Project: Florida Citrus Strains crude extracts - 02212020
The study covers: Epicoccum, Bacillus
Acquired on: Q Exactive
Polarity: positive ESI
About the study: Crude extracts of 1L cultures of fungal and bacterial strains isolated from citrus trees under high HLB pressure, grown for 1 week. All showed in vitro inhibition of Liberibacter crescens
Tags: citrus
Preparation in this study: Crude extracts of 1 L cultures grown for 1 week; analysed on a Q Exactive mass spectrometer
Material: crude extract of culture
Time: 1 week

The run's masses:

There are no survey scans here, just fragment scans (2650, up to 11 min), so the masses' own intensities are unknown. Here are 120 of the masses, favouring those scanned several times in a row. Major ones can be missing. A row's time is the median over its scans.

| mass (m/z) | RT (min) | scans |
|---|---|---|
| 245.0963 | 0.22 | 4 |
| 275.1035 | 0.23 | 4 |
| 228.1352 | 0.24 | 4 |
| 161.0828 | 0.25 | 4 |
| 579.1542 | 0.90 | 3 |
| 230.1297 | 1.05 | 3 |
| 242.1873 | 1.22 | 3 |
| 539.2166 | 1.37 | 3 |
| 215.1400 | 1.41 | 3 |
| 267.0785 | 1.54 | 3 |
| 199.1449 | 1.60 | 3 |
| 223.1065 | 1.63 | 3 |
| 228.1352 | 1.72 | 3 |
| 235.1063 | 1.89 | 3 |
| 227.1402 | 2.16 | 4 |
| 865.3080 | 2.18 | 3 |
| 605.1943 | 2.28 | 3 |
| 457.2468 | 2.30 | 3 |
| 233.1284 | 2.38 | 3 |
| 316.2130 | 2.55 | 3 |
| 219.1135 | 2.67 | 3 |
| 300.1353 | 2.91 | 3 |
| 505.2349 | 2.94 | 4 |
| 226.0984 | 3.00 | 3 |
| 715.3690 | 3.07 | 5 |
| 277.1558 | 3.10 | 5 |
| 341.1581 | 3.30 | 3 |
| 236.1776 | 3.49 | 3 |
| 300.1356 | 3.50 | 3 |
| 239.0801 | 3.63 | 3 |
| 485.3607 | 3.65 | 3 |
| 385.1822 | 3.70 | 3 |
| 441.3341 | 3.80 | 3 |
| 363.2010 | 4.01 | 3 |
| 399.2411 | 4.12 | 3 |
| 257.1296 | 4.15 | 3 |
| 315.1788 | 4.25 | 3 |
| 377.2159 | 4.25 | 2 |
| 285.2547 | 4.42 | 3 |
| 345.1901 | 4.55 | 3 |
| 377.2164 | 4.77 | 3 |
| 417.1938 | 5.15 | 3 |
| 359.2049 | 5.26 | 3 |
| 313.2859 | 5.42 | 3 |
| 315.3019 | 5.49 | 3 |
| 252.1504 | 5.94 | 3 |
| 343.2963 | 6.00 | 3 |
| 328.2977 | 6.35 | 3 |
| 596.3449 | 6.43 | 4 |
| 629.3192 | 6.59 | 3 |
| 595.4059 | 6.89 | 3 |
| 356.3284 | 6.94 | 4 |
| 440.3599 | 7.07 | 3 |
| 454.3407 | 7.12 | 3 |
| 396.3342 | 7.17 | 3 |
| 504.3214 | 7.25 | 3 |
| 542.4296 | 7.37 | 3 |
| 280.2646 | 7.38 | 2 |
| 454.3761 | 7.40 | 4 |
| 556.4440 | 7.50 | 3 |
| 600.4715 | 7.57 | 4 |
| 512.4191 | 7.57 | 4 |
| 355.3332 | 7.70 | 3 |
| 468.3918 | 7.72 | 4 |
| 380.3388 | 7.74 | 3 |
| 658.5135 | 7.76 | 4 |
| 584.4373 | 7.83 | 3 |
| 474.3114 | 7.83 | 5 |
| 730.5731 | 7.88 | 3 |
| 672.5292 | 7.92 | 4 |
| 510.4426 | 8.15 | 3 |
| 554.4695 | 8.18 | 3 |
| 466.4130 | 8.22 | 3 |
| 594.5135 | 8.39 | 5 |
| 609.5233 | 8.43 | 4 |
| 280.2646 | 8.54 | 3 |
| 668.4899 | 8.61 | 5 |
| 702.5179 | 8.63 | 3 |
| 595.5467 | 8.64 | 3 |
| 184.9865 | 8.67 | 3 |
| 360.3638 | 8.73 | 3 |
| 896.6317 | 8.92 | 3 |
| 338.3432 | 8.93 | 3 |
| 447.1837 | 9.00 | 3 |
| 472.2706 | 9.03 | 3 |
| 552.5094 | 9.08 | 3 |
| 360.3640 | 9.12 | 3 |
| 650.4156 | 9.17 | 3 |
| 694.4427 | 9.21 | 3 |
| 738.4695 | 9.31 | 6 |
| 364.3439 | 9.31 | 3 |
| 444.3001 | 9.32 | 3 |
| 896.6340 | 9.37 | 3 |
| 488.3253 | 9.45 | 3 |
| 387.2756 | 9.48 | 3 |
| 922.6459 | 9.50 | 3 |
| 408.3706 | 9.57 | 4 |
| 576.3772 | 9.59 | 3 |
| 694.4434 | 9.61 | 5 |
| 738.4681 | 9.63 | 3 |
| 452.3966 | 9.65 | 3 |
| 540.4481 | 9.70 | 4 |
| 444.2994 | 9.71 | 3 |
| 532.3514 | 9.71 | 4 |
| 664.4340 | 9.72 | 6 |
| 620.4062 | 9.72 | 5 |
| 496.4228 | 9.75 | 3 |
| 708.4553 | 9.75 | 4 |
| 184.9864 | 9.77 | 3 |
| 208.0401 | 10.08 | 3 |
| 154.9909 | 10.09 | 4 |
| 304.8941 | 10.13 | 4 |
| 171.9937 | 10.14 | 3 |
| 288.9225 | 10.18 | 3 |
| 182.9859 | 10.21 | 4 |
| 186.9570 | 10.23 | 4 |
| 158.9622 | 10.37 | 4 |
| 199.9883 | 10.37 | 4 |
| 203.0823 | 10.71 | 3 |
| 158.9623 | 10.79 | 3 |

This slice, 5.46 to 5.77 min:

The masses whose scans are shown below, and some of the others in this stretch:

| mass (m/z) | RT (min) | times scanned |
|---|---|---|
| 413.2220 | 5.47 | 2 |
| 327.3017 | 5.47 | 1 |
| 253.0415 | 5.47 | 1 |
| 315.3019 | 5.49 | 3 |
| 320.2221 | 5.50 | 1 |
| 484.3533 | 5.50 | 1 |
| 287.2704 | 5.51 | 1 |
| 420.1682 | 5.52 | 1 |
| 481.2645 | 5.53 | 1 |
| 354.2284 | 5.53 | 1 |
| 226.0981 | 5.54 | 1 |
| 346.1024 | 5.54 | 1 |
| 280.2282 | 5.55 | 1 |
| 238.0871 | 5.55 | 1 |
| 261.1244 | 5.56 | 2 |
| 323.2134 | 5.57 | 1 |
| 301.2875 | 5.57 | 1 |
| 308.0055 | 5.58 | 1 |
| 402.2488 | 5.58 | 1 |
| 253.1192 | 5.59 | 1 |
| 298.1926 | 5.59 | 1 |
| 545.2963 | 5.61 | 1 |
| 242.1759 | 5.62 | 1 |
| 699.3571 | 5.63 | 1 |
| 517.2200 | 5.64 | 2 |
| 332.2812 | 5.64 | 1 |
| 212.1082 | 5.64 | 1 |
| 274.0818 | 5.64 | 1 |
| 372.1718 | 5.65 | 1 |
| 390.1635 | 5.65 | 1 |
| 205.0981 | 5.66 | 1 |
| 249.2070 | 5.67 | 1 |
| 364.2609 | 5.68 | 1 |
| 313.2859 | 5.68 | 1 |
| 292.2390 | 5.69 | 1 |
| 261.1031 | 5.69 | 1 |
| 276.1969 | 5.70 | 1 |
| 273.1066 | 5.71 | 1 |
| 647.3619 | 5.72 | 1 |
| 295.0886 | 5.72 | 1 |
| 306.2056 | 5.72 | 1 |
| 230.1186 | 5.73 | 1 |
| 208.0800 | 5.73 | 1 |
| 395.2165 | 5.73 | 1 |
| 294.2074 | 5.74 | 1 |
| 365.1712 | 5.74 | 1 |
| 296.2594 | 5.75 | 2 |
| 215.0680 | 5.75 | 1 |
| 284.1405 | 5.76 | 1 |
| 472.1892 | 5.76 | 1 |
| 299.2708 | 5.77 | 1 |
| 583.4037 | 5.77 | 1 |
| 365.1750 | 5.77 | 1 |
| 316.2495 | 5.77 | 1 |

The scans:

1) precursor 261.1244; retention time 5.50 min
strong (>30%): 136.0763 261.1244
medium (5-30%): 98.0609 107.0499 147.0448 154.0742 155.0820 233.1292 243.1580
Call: Formula C14H16N2O3, ion [M+H]+. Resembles cyclo(tyrosyl-prolyl) (c1cc(O)ccc1CC1NC(=O)C2CCCN2C1=O) but not peak for peak; possibly an isomer. Compound class: Organic acids and derivatives > Carboxylic acids and derivatives.
Peak assignments:
261.1244 C14H17N2O3+ (precursor)
233.1292 C13H17N2O2+ loss of CO
155.0820 C7H11N2O2+
147.0448 C9H7O2+
136.0763 C8H10NO+
107.0499 C7H7O+
98.0609 C5H8NO+

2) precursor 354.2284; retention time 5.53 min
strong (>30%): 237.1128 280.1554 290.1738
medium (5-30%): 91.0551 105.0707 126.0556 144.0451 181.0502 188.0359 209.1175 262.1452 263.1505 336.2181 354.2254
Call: Best ion formula, uncertain: C19H32NO5+.
Peak assignments:
354.2254 C19H32NO5+ (precursor)
336.2181 C19H30NO4+ loss of H2O
280.1554 C15H22NO4+ loss of C4H10O
237.1128 C13H17O4+
209.1175 C12H17O3+
181.0502 C9H9O4+
144.0451 C9H6NO+
126.0556 C6H8NO2+
105.0707 C8H9+
91.0551 C7H7+
Possible structures for C19H31NO5 [M+H]+ (probability):
COC(CNCC1C(=O)OC2CC3(C)CCCC4(CO4)C3CC21)OC (7%)
COC(CNCC1C(=O)OC2CC3(C)CCCC(C)C34OC4C21)OC (5%)
something else (88%)

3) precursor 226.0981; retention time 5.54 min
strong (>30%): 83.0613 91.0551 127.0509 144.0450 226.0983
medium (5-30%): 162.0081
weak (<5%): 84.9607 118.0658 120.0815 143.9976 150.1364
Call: C13H12N3O+; most likely C13H11N3O as [M+H]+. No structure assigned. Likely class: Indoles and derivatives.
Peak assignments:
226.0983 C13H12N3O+ (precursor)
144.0450 C9H6NO+ loss of C4H6N2
118.0658 C8H8N+
91.0551 C7H7+
83.0613 C4H7N2+
Possible structures for C13H11N3O [M+H]+ (probability):
1H-indol-3-yl-(1-methylimidazol-2-yl)methanone, Cn1ccnc1C(=O)c1c[nH]c2ccccc12 (15%)
Cc1c[nH]c(C(=O)c2c[nH]c3ccccc23)n1 (in silico) (3%)
something else (82%)

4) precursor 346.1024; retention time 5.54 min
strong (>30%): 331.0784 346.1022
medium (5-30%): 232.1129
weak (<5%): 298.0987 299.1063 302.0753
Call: C20H16N3OS+; most likely C20H15N3OS as [M+H]+. No structure assigned.
Peak assignments:
346.1022 C20H16N3OS+ (precursor)
331.0784 C19H13N3OS+•
302.0753 C18H12N3S+ loss of C2H4O
299.1063 C19H13N3O+•
298.0987 C19H12N3O+ loss of CH4S
232.1129 C17H14N+

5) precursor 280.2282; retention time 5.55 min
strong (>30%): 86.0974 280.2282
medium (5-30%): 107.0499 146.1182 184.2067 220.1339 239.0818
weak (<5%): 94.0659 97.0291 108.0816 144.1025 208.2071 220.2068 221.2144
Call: Best ion formula, uncertain: C17H30NO2+.
Peak assignments:
280.2282 C17H30NO2+ (precursor)
220.2068 C15H26N+ loss of C2H4O2
208.2071 C14H26N+ loss of C3H4O2
184.2067 C12H26N+ loss of C5H4O2
146.1182 C7H16NO2+
144.1025 C7H14NO2+
108.0816 C7H10N+
107.0499 C7H7O+
97.0291 C5H5O2+
94.0659 C6H8N+
86.0974 C5H12N+

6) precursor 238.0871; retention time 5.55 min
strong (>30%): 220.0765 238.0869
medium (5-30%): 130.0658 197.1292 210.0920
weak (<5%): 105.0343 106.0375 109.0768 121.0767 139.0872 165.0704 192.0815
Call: C15H12NO2+; most likely C15H11NO2 as [M+H]+. No structure assigned.
Peak assignments:
238.0869 C15H12NO2+ (precursor)
220.0765 C15H10NO+ loss of H2O
210.0920 C14H12NO+ loss of CO
192.0815 C14H10N+ loss of CH2O2
165.0704 C13H9+ loss of C2H3NO2
130.0658 C9H8N+
105.0343 C7H5O+
Possible structures for C15H11NO2 [M+H]+ (probability):
3-[(2-hydroxyphenyl)methylidene]-1H-indol-2-one, O=C1Nc2ccccc2C1=Cc1ccccc1O (5%)
3-[(4-hydroxyphenyl)methylidene]-1H-indol-2-one, O=C1Nc2ccccc2C1=Cc1ccc(O)cc1 (5%)
2-[(2-hydroxyphenyl)methylidene]-1H-indol-3-one, O=C1C(=Cc2ccccc2O)Nc2ccccc21 (4%)
something else (86%)

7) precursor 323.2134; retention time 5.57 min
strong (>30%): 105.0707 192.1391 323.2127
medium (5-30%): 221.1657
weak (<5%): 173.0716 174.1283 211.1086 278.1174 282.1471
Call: Ranked ion formulas (unconfirmed): C21H27N2O+ 0.51. Top candidate: [M+H]+ of C21H26N2O. If C21H27N2O+: assigned product ions: 221.1657 C13H21N2O+, 192.1391 C12H18NO+, 174.1283 C12H16N+, 173.0716 C10H9N2O+, 105.0707 C8H9+. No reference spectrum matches.

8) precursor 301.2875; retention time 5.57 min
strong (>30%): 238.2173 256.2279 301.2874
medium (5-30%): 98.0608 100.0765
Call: C17H37N2O2+; most likely C17H36N2O2 as [M+H]+. No structure assigned.
Peak assignments:
301.2874 C17H37N2O2+ (precursor)
256.2279 C15H30NO2+ loss of C2H7N
238.2173 C15H28NO+
100.0765 C5H10NO+
98.0608 C5H8NO+

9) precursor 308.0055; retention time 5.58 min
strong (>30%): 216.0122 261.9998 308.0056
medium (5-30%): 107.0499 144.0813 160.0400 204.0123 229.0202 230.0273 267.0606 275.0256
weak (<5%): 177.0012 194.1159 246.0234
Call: C13H10NO4S2+; most likely C13H9NO4S2 as [M+H]+. No structure assigned.
Peak assignments:
308.0056 C13H10NO4S2+ (precursor)
275.0256 C13H9NO4S+•
261.9998 C12H8NO2S2+ loss of CH2O2
246.0234 C12H8NO3S+ loss of CH2OS
230.0273 C12H8NO2S+ loss of CH2O2S
229.0202 C12H7NO2S+•
216.0122 C11H6NO2S+ loss of C2H4O2S
204.0123 C10H6NO2S+
177.0012 C9H5O2S+
160.0400 C9H6NO2+
144.0813 C10H10N+
107.0499 C7H7O+

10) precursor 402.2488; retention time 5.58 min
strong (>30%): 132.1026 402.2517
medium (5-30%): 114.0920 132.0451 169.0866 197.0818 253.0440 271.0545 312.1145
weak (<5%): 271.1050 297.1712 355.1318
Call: Fragments with one fitting formula: 132.1026 C6H14NO2+, 114.0920 C6H12NO+. No formula scored well. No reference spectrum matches.

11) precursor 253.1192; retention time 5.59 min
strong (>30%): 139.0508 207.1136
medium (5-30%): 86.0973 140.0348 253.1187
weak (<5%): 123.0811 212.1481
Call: Composition C12H17N2O4+; not identified further. Likely class: Carboxylic acids and derivatives.
Peak assignments:
253.1187 C12H17N2O4+ (precursor)
207.1136 C11H15N2O2+ loss of CH2O2
140.0348 C6H6NO3+
139.0508 C6H7N2O2+
123.0811 C8H11O+
86.0973 C5H12N+

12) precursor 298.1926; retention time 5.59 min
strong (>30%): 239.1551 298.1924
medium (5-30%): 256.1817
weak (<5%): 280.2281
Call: C18H24N3O+; most likely C18H23N3O as [M+H]+. No structure assigned.
Peak assignments:
298.1924 C18H24N3O+ (precursor)
256.1817 C16H22N3+ loss of C2H2O
239.1551 C16H19N2+ loss of C2H5NO

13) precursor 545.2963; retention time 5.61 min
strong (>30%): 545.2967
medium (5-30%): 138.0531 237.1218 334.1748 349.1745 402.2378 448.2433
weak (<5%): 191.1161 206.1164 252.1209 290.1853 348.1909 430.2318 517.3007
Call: C26H42N4NaO7+; most likely C26H42N4O7 as [M+Na]+. No structure assigned.
Peak assignments:
545.2967 C26H42N4NaO7+ (precursor)
517.3007 C25H42N4NaO6+ loss of CO
448.2433 C21H35N3NaO6+ loss of C5H7NO
402.2378 C20H33N3NaO4+
348.1909 C16H27N3NaO4+
334.1748 C15H25N3NaO4+
290.1853 C14H25N3NaO2+
252.1209 C8H18N3O6+
237.1218 C10H18N2NaO3+
206.1164 C10H17NNaO2+
191.1161 C9H16N2NaO+
138.0531 C5H9NNaO2+

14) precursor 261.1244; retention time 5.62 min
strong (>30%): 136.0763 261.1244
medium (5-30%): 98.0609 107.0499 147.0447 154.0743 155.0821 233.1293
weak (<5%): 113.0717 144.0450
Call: Formula C14H16N2O3, ion [M+H]+. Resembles cyclo(tyrosyl-prolyl) (Oc1ccc(CC2NC(=O)C3CCCN3C2=O)cc1) but not peak for peak; possibly an isomer. Compound class: Carboxylic acids and derivatives.
Peak assignments:
261.1244 C14H17N2O3+ (precursor)
233.1293 C13H17N2O2+ loss of CO
155.0821 C7H11N2O2+
147.0447 C9H7O2+
136.0763 C8H10NO+
113.0717 C5H9N2O+
107.0499 C7H7O+
98.0609 C5H8NO+

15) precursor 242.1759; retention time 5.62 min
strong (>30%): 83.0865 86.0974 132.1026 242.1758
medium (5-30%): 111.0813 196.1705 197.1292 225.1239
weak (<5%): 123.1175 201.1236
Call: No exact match. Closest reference: FA 8:2 amide of leucine ([M+H]+ 254.1751), shifted by -12.0000 (-C). That gives C13H23NO3 ([M+H]+). The scaffold is a hypothesis.
Peak assignments:
242.1758 C13H24NO3+ (precursor)
196.1705 C12H22NO+ loss of CH2O2
132.1026 C6H14NO2+
111.0813 C7H11O+
86.0974 C5H12N+
83.0865 C6H11+

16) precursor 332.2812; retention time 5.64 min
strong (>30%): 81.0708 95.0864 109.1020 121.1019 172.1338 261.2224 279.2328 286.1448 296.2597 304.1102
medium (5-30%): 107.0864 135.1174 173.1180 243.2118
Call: Best ion formula, uncertain: C18H38NO4+.
Peak assignments:
296.2597 C18H34NO2+ loss of 2 H2O
279.2328 C18H31O2+ loss of 2 H2O + NH3
261.2224 C18H29O+
243.2118 C18H27+
173.1180 C9H17O3+
172.1338 C9H18NO2+
135.1174 C10H15+
121.1019 C9H13+
109.1020 C8H13+
107.0864 C8H11+
95.0864 C7H11+
81.0708 C6H9+

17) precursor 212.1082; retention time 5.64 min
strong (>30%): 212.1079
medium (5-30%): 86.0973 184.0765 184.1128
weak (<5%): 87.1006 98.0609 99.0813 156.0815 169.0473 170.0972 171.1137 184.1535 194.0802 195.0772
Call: Neutral losses: CO to 184.1128, C2H4 to 184.0765, C2H2O to 170.0972. Ranked ion formulas (unconfirmed): C14H14NO+ 0.89. Top candidate: [M+H]+ of C14H13NO. If C14H14NO+: fragment formulas: 184.1128 C13H14N+, 184.0765 C12H10NO+, 170.0972 C12H12N+, 156.0815 C11H10N+, 98.0609 C5H8NO+. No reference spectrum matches.

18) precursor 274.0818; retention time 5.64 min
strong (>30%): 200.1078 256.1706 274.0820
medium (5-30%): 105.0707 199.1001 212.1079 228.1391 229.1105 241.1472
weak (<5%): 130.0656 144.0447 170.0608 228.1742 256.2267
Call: Fragments with one fitting formula: 130.0656 C9H8N+, 105.0707 C8H9+. No formula scored well. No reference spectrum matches.

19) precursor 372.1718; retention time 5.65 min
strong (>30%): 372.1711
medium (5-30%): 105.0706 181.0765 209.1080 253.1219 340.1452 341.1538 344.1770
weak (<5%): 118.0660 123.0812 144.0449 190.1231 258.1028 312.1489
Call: Neutral losses: CO to 344.1770, CH4O to 340.1452. Ranked ion formulas (unconfirmed): C23H22N3O2+ 0.84. Top candidate: [M+H]+ of C23H21N3O2. If C23H22N3O2+: peaks explained: 344.1770 C22H22N3O+, 340.1452 C22H18N3O+, 209.1080 C14H13N2+, 190.1231 C12H16NO+, 181.0765 C12H9N2+, 144.0449 C9H6NO+, 123.0812 C8H11O+, 118.0660 C8H8N+, 105.0706 C8H9+. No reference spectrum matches.

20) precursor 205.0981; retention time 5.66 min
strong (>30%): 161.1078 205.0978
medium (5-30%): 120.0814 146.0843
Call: C11H13N2O2+; most likely C11H12N2O2 as [M+H]+. No structure assigned.
Peak assignments:
205.0978 C11H13N2O2+ (precursor)
161.1078 C10H13N2+ loss of CO2
146.0843 C9H10N2+•
120.0814 C8H10N+ loss of C3H3NO2
Possible structures for C11H12N2O2 [M+H]+ (probability):
methyl 5,6-dimethylbenzimidazole-1-carboxylate, COC(=O)n1cnc2cc(C)c(C)cc21 (40%)
Cc1cc2nc(C)n(C(=O)O)c2cc1C (in silico) (4%)
something else (56%)

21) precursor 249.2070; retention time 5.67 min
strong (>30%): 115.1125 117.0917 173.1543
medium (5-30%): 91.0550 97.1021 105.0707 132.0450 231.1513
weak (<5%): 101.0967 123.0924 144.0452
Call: C13H29O4+; most likely C13H28O4 as [M+H]+. No structure assigned. Likely class: Organooxygen compounds.
Peak assignments:
173.1543 C10H21O2+ loss of C3H8O2
117.0917 C6H13O2+
115.1125 C7H15O+
105.0707 C8H9+
101.0967 C6H13O+
97.1021 C7H13+
91.0550 C7H7+

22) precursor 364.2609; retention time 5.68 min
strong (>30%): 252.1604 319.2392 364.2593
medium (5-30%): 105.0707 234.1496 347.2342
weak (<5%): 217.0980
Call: Composition C20H34N3O3+; not identified further.
Peak assignments:
364.2593 C20H34N3O3+ (precursor)
347.2342 C20H31N2O3+ loss of NH3
319.2392 C19H31N2O2+ loss of CH3NO
252.1604 C14H22NO3+
234.1496 C14H20NO2+
105.0707 C8H9+

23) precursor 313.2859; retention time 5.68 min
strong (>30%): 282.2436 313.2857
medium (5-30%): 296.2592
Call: C18H37N2O2+; most likely C18H36N2O2 as [M+H]+. No structure assigned.
Peak assignments:
313.2857 C18H37N2O2+ (precursor)
296.2592 C18H34NO2+ loss of NH3
282.2436 C17H32NO2+ loss of CH5N

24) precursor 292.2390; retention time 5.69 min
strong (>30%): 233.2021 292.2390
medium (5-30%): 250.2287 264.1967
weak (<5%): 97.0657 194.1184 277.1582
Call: Neutral losses: C2H2O to 250.2287. Ranked ion formulas (unconfirmed): C17H30N3O+ 0.26. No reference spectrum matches.

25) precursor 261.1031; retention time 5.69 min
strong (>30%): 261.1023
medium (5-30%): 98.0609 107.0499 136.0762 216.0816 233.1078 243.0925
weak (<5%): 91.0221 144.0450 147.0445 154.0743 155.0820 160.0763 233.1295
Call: C17H13N2O+; most likely C17H12N2O as [M+H]+. No structure assigned.
Peak assignments:
261.1023 C17H13N2O+ (precursor)
243.0925 C17H11N2+ loss of H2O
233.1078 C16H13N2+ loss of CO
216.0816 C16H10N+ loss of CH3NO
144.0450 C9H6NO+
107.0499 C7H7O+
Possible structures for C17H12N2O [M+H]+ (probability):
3-(1H-indol-3-ylmethylidene)-1H-indol-2-one, O=C1Nc2ccccc2C1=Cc1c[nH]c2ccccc12 (12%)
3-(1H-indol-6-ylmethylidene)-1H-indol-2-one, O=C1Nc2ccccc2C1=Cc1ccc2cc[nH]c2c1 (10%)
3-(1H-indol-3-yl)-1H-indole-2-carbaldehyde, O=Cc1[nH]c2ccccc2c1-c1c[nH]c2ccccc12 (8%)
3-(1H-indol-5-ylmethylidene)-1H-indol-2-one, O=C1Nc2ccccc2C1=Cc1ccc2[nH]ccc2c1 (4%)
3-(1H-indol-4-ylmethylidene)-1H-indol-2-one, O=C1Nc2ccccc2C1=Cc1cccc2[nH]ccc12 (4%)
something else (62%)

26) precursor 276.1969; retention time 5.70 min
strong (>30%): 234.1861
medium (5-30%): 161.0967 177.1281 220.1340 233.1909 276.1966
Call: Composition C17H26NO2+; not identified further.
Peak assignments:
276.1966 C17H26NO2+ (precursor)
234.1861 C15H24NO+ loss of C2H2O
233.1909 C16H25O+ loss of HNCO
220.1340 C13H18NO2+ loss of C4H8
177.1281 C12H17O+ loss of C5H9NO
161.0967 C11H13O+

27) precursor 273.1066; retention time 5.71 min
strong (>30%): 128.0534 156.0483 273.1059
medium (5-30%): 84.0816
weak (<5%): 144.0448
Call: Composition C15H17N2OS+; not identified further.
Peak assignments:
273.1059 C15H17N2OS+ (precursor)
156.0483 C7H10NOS+
144.0448 C9H6NO+
128.0534 C6H10NS+
84.0816 C5H10N+

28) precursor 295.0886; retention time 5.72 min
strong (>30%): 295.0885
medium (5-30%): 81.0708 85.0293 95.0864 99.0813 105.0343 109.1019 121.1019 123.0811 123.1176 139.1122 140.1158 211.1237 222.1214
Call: Composition C15H16N2NaOS+; not identified further. Another ion of the same compound would help confirm this.
Peak assignments:
295.0885 C15H16N2NaOS+ (precursor)
211.1237 C14H15N2+ loss of CHNaOS
123.0811 C8H11O+
121.1019 C9H13+
109.1019 C8H13+
105.0343 C7H5O+
99.0813 C6H11O+
95.0864 C7H11+
81.0708 C6H9+

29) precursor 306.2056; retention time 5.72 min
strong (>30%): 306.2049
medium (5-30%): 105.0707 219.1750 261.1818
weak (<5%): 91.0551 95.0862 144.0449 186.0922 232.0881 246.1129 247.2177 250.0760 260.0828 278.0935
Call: Composition C16H29NNaO3+; not identified further. Another ion of the same compound would help confirm this.
Peak assignments:
306.2049 C16H29NNaO3+ (precursor)
219.1750 C15H23O+
105.0707 C8H9+
95.0862 C7H11+
91.0551 C7H7+

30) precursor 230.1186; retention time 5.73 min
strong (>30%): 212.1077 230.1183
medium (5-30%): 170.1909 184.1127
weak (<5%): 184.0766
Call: Composition C14H16NO2+; not identified further.
Peak assignments:
230.1183 C14H16NO2+ (precursor)
212.1077 C14H14NO+ loss of H2O
184.1127 C13H14N+ loss of CH2O2
184.0766 C12H10NO+ loss of C2H6O

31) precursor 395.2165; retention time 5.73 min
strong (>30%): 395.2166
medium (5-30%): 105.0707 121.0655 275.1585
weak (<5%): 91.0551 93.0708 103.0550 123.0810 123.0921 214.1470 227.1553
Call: Ranked ion formulas (unconfirmed): C24H31N2OS+ 0.89. Top candidate: [M+H]+ of C24H30N2OS. If C24H31N2OS+: assigned product ions: 275.1585 C16H23N2S+, 227.1553 C15H19N2+, 123.0921 C7H11N2+, 123.0810 C8H11O+, 121.0655 C8H9O+, 105.0707 C8H9+, 103.0550 C8H7+, 93.0708 C7H9+, 91.0551 C7H7+. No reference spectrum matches.

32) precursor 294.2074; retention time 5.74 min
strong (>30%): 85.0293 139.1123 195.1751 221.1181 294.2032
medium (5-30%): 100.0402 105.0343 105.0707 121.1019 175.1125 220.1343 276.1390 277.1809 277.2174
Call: Composition C17H28NO3+; not identified further.
Peak assignments:
277.1809 C17H25O3+ loss of NH3
221.1181 C13H17O3+ loss of C4H11N
220.1343 C13H18NO2+ loss of C4H10O
195.1751 C13H23O+ loss of C4H5NO2
175.1125 C12H15O+
139.1123 C9H15O+
121.1019 C9H13+
105.0707 C8H9+
105.0343 C7H5O+
100.0402 C4H6NO2+
85.0293 C4H5O2+

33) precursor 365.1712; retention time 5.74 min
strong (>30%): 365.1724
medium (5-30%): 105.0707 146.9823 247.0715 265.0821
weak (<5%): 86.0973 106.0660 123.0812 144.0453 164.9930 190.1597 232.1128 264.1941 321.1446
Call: Fragments with one fitting formula: 123.0812 C8H11O+, 106.0660 C7H8N+, 105.0707 C8H9+, 86.0973 C5H12N+. Possible markers: 86.0973 (leucine or isoleucine immonium). No formula scored well. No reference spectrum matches.

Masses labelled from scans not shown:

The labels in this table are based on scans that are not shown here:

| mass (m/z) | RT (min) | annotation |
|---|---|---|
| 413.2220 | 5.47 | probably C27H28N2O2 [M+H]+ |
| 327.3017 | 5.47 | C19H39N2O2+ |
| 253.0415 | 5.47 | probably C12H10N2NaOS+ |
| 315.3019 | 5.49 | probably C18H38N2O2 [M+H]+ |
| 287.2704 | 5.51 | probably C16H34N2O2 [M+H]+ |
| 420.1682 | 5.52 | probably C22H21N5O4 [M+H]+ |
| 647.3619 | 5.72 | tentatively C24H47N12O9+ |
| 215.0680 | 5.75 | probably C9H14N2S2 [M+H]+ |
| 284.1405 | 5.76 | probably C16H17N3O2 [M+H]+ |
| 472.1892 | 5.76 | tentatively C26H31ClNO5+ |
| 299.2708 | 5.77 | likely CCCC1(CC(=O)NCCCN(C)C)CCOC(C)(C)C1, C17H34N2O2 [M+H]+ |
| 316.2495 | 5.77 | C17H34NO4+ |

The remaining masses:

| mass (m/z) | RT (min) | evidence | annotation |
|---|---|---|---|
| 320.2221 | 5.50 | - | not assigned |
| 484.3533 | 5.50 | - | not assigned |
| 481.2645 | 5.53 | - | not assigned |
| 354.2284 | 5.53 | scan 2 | tentatively C19H32NO5+ |
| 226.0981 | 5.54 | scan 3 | probably C13H11N3O [M+H]+ |
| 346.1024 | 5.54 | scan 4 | probably C20H15N3OS [M+H]+ |
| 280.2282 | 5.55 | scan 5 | tentatively C17H30NO2+ |
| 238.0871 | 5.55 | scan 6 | probably C15H11NO2 [M+H]+ |
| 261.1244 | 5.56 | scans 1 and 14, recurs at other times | tentatively cyclo(tyrosyl-prolyl) or an isomer, C14H16N2O3 [M+H]+ (perhaps background, or a peak's tail) |
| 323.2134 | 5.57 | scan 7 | not assigned |
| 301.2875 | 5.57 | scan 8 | probably C17H36N2O2 [M+H]+ |
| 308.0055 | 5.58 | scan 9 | probably C13H9NO4S2 [M+H]+ |
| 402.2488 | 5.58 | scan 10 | not assigned |
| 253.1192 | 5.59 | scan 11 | C12H17N2O4+ |
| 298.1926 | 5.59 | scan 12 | probably C18H23N3O [M+H]+ |
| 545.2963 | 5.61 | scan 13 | probably C26H42N4O7 [M+Na]+ |
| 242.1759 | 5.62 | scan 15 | probably C13H23NO3 [M+H]+ |
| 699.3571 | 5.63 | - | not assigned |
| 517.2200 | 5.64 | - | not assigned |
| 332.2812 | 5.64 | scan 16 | tentatively C18H38NO4+ |
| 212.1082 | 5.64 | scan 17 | not assigned |
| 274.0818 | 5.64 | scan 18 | not assigned |
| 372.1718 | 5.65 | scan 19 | not assigned |
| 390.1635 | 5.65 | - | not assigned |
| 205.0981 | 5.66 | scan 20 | probably C11H12N2O2 [M+H]+ |
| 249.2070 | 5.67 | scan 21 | probably C13H28O4 [M+H]+ |
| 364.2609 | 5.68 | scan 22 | C20H34N3O3+ |
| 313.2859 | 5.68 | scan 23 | probably C18H36N2O2 [M+H]+ |
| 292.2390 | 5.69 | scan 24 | not assigned |
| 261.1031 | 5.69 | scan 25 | probably C17H12N2O [M+H]+ |
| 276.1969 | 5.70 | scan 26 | C17H26NO2+ |
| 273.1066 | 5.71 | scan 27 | C15H17N2OS+ |
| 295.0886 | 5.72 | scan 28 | probably C15H16N2NaOS+ |
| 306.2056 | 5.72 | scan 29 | probably C16H29NNaO3+ |
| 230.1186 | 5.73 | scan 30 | C14H16NO2+ |
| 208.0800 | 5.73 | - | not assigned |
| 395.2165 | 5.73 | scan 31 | not assigned |
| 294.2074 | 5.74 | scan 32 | C17H28NO3+ |
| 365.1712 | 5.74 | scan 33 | not assigned |
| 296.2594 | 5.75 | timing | probably [M+H-NH3]+ of the molecule that gives 313.2859 (C18H36N2O2) |
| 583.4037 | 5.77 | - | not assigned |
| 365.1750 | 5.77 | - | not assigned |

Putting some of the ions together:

- At 5.68 min, 2 masses probably come from one molecule, C18H36N2O2: 313.2859 [M+H]+ and 296.2594 [M+H-NH3]+.